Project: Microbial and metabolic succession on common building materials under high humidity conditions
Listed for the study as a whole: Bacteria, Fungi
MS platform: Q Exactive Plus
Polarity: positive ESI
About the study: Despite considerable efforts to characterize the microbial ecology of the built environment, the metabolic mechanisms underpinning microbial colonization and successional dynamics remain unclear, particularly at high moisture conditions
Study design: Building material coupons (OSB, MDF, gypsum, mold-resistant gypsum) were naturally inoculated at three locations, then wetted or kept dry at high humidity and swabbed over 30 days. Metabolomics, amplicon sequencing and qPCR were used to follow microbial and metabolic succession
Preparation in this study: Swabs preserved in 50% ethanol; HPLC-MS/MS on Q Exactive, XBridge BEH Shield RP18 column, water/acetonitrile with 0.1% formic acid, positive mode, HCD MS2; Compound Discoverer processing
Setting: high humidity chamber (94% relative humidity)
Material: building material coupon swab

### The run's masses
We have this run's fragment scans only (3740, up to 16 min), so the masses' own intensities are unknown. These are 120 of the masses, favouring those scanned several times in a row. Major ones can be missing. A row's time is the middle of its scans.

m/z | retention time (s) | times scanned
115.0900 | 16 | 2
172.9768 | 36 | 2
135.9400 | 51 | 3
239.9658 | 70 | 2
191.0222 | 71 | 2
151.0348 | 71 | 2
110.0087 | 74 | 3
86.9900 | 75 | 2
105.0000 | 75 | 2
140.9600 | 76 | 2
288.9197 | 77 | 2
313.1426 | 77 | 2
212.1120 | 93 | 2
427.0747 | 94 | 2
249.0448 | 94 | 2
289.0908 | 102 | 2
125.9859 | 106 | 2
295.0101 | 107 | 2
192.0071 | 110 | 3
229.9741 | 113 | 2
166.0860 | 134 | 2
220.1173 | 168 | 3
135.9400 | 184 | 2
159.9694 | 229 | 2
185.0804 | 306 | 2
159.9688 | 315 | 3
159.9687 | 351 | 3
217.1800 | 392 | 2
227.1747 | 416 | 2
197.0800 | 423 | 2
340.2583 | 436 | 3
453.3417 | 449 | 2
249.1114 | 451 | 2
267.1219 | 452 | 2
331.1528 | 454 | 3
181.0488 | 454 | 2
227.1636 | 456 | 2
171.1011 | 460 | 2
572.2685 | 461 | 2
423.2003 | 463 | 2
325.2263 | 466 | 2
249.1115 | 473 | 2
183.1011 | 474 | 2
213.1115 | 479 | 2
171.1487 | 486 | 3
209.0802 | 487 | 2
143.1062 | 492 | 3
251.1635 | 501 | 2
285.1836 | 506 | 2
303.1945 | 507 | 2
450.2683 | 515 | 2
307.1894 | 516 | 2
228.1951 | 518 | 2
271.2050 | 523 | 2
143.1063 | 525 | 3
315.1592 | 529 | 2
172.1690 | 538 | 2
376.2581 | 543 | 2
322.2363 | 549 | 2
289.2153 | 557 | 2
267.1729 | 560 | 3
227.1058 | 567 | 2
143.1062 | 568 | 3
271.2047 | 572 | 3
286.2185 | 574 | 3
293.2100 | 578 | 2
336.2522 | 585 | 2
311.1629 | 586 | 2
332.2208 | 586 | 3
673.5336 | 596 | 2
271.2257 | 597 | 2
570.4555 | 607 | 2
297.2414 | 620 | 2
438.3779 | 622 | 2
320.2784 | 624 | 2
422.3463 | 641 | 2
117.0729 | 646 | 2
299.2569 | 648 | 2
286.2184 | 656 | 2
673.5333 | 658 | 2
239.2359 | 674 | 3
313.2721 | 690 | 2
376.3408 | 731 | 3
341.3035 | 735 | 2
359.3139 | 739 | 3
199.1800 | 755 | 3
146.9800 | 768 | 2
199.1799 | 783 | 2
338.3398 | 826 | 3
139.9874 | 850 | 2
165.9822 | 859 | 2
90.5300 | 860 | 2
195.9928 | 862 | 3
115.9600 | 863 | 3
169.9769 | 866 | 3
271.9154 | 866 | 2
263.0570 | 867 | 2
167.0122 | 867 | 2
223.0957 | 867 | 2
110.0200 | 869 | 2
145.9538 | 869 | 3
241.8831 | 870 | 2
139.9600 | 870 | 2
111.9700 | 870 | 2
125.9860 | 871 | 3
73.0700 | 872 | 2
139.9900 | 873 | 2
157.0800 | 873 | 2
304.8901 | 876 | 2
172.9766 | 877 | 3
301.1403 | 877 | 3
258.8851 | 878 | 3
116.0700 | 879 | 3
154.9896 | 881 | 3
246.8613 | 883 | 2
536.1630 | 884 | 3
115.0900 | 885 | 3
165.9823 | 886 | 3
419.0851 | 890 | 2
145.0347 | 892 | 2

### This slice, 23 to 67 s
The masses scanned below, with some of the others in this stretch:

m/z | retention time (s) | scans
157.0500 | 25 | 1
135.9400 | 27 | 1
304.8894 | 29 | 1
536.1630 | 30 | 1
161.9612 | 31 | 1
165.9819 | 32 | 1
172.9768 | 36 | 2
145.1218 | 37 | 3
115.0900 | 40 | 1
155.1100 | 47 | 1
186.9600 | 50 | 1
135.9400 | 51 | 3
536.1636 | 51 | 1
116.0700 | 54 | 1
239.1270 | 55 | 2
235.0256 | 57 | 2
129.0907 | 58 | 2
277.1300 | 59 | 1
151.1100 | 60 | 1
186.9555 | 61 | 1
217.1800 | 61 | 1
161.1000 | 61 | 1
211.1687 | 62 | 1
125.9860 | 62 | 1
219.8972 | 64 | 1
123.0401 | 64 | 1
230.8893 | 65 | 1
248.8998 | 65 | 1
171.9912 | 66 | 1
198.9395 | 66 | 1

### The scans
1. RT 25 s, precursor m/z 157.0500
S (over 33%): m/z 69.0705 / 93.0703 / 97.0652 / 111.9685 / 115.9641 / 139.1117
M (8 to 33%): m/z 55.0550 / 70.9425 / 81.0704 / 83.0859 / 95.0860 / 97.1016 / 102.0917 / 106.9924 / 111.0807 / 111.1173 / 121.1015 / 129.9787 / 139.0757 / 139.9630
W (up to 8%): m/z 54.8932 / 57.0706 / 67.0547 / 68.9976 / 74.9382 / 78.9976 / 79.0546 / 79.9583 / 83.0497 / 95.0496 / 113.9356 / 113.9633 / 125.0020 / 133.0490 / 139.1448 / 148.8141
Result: Ion formula probably C7H9O4+. The call may need more than this one scan. Some main peaks are unassigned, so the spectrum may be mixed.

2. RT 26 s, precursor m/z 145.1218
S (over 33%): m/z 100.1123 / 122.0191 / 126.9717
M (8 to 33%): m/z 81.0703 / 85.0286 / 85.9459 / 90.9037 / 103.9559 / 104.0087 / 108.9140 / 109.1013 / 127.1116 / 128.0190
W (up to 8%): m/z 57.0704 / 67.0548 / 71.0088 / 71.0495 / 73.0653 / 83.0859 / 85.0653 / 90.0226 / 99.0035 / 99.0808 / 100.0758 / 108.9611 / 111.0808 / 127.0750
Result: Ion C8H17O2+, likely [M+H]+ of C8H16O2; structure open. Some main peaks are unassigned, so the spectrum may be mixed.

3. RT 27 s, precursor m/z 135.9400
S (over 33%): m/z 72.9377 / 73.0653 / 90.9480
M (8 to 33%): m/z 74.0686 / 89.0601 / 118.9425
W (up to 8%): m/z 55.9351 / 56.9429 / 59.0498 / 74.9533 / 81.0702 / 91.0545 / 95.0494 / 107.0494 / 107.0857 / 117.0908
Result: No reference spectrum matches. No formula scored well.

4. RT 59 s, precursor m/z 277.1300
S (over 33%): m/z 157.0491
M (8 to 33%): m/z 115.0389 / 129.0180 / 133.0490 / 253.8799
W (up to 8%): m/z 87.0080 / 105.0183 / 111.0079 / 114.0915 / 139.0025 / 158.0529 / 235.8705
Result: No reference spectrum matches. No formula scored well. Small ions: 115.0389 C5H7O3+, 114.0915 C6H12NO+, 105.0183 C3H5O4+.

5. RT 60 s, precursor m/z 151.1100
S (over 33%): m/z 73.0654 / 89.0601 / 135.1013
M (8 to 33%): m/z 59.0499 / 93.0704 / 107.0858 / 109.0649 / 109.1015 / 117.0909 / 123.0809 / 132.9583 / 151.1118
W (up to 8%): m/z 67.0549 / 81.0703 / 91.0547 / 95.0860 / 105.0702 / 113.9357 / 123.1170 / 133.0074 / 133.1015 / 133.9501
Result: Composition C10H15O+; not identified further. (p = 0.92).
Assigned peaks: 151.1118 C10H15O+ precursor; 133.1015 C10H13+; 123.0809 C8H11O+; 109.1015 C8H13+; 109.0649 C7H9O+; 107.0858 C8H11+; 93.0704 C7H9+; 81.0703 C6H9+; 73.0654 C4H9O+; 59.0499 C3H7O+

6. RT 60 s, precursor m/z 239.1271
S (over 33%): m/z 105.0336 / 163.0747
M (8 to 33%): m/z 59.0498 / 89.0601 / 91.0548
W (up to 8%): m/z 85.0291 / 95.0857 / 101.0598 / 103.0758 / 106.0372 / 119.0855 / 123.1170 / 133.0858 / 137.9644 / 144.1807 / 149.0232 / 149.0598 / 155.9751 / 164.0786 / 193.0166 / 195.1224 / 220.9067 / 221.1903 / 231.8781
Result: Ion C13H19O4+, likely [M+H]+ of C13H18O4; structure open. (p = 0.98).
Assigned peaks: 163.0747 C10H11O2+; 119.0855 C9H11+; 105.0336 C7H5O+; 103.0758 C5H11O2+; 91.0548 C7H7+; 89.0601 C4H9O2+; 59.0498 C3H7O+
Structure candidates for C13H18O4 [M+H]+, most likely first: 2-[2-(2-methoxyethoxy)ethoxy]-1-phenylethanone, COCCOCCOCC(=O)c1ccccc1 0.14; 1-(2-hydroxypropoxy)propan-2-yl benzoate, CC(O)COCC(C)OC(=O)c1ccccc1 0.09; none of these 0.77

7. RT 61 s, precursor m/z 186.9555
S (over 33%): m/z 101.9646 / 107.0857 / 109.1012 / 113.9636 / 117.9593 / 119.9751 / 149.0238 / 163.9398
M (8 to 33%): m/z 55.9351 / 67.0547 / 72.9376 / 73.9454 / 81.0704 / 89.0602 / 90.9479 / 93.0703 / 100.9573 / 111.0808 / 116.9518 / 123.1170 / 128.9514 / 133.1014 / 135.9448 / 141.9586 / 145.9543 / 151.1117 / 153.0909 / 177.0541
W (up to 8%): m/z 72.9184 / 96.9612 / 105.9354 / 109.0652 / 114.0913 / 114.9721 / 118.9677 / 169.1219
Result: Reads as inorganic or metal-containing ion. (p = 0.80)

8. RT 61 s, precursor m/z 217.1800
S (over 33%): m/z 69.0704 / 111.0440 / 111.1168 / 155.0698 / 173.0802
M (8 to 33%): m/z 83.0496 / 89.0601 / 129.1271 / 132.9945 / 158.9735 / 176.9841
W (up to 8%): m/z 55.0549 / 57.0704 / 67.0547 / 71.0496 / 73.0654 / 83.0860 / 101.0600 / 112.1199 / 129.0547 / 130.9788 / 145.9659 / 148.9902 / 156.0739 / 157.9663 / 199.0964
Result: Ion C12H25O3+, likely [M+H]+ of C12H24O3; structure open. (p = 0.77).
Assigned peaks: 129.1271 C8H17O+; 111.1168 C8H15+; 101.0600 C5H9O2+; 83.0860 C6H11+; 83.0496 C5H7O+; 69.0704 C5H9+; 55.0549 C4H7+
Structure candidates for C12H24O3 [M+H]+, most likely first: CC(C)C(=O)OCC(C)(C)C(O)C(C)C 0.19; (1-hydroxy-2,2,4-trimethylpentan-3-yl) 2-methylpropanoate, CC(C)C(=O)OC(C(C)C)C(C)(C)CO 0.05; 3-hydroxy-2,4,4-trimethylpentyl 2-methylpropanoate, CC(C)C(=O)OCC(C)C(O)C(C)(C)C 0.03; none of these 0.73

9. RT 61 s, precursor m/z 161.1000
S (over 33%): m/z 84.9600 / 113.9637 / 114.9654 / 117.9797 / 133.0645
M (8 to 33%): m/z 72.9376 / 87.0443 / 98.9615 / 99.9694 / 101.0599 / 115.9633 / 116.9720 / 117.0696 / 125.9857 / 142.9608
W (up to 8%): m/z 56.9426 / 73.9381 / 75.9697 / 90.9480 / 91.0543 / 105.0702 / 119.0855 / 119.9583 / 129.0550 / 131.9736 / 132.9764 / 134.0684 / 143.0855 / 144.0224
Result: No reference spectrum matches. No formula scored well.

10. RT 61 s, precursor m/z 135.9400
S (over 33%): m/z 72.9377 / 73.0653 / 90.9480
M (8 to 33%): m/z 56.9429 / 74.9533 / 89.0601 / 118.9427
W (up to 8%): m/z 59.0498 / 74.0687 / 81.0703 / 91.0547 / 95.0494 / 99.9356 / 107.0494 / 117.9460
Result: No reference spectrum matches. No formula scored well.

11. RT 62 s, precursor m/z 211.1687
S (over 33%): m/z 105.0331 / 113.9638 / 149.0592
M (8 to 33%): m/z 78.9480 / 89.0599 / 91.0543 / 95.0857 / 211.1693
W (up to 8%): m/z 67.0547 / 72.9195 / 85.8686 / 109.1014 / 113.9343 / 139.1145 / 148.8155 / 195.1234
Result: Ion C13H23O2+, likely [M+H]+ of C13H22O2; structure open. Some main peaks are unassigned, so the spectrum may be mixed.

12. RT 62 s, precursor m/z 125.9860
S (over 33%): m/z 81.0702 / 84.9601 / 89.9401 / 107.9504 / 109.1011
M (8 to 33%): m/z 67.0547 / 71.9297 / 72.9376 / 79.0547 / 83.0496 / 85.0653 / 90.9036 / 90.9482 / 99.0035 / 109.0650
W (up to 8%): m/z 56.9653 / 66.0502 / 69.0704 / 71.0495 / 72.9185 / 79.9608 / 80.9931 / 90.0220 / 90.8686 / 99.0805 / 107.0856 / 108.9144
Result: Reads as inorganic or metal-containing ion. This scan alone may not settle the call. (p = 0.78)

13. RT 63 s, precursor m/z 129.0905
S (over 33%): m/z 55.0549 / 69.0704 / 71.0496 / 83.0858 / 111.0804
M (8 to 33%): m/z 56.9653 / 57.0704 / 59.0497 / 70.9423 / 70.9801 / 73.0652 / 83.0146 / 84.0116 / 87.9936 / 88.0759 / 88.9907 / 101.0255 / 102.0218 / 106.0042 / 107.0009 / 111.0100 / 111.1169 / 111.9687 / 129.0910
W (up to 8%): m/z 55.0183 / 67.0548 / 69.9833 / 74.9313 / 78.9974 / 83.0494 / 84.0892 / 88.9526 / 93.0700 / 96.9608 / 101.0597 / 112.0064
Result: Composition C7H13O2+; not identified further. This scan alone may not settle the call. (p = 0.98).
Assigned peaks: 129.0910 C7H13O2+ precursor; 111.0804 C7H11O+; 101.0597 C5H9O2+; 93.0700 C7H9+; 83.0858 C6H11+; 83.0494 C5H7O+; 73.0652 C4H9O+; 71.0496 C4H7O+; 69.0704 C5H9+; 67.0548 C5H7+; 59.0497 C3H7O+; 57.0704 C4H9+; 55.0549 C4H7+; 55.0183 C3H3O+
Structure candidates for C7H12O2 [M+H]+, most likely first: 5-propyloxolan-2-one, CCCC1CCC(=O)O1 0.32; CC1CCC(=O)OC1C 0.07; 4-propan-2-yloxolan-2-one, CC(C)C1COC(=O)C1 0.05; none of these 0.56

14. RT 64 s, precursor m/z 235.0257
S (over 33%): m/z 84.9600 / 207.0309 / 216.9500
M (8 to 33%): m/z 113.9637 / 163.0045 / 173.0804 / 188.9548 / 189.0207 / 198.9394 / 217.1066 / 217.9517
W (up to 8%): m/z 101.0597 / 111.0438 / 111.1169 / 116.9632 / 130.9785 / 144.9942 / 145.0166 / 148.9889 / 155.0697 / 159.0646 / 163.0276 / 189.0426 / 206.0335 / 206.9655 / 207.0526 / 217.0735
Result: Reads as iron adduct ion (FeC7H15O5+). This scan alone may not settle the call. (p = 0.79)

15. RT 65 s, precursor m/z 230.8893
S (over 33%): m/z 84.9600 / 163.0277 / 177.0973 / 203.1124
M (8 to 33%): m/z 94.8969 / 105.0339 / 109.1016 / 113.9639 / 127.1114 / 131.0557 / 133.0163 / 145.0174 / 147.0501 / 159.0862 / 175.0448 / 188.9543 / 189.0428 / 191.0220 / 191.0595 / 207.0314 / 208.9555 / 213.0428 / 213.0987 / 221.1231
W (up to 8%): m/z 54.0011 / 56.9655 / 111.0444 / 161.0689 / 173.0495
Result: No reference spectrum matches. No formula scored well.

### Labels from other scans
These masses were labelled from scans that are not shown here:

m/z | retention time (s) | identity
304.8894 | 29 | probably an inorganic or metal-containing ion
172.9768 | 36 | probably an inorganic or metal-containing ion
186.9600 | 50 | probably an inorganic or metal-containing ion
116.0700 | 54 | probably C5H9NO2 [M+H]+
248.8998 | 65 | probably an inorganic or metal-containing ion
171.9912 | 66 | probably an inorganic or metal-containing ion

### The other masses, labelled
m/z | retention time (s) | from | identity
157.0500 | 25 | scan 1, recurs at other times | tentatively C7H9O4+ (the spectrum may be mixed) (perhaps background, or a peak's tail)
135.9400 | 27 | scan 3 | unlabelled
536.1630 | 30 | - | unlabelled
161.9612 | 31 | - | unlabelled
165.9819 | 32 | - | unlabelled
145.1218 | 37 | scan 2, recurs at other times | probably C8H16O2 [M+H]+ (the spectrum may be mixed) (perhaps background, or a peak's tail)
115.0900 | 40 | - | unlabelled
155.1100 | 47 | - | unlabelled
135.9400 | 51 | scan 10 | unlabelled
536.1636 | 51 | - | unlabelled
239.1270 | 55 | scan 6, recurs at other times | probably C13H18O4 [M+H]+ (perhaps background, or a peak's tail)
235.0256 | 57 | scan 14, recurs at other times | probably an iron adduct ion (perhaps background, or a peak's tail)
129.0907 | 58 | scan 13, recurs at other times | probably C7H13O2+ (perhaps background, or a peak's tail)
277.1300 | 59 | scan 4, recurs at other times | unlabelled (perhaps background, or a peak's tail)
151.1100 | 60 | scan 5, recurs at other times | C10H15O+ (perhaps background, or a peak's tail)
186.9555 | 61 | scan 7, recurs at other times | probably an inorganic or metal-containing ion (perhaps background, or a peak's tail)
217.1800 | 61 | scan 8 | probably C12H24O3 [M+H]+
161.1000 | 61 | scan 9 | unlabelled
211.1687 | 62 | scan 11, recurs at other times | probably C13H22O2 [M+H]+ (the spectrum may be mixed) (perhaps background, or a peak's tail)
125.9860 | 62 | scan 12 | probably an inorganic or metal-containing ion
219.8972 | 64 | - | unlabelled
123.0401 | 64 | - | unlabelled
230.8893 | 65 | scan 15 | unlabelled
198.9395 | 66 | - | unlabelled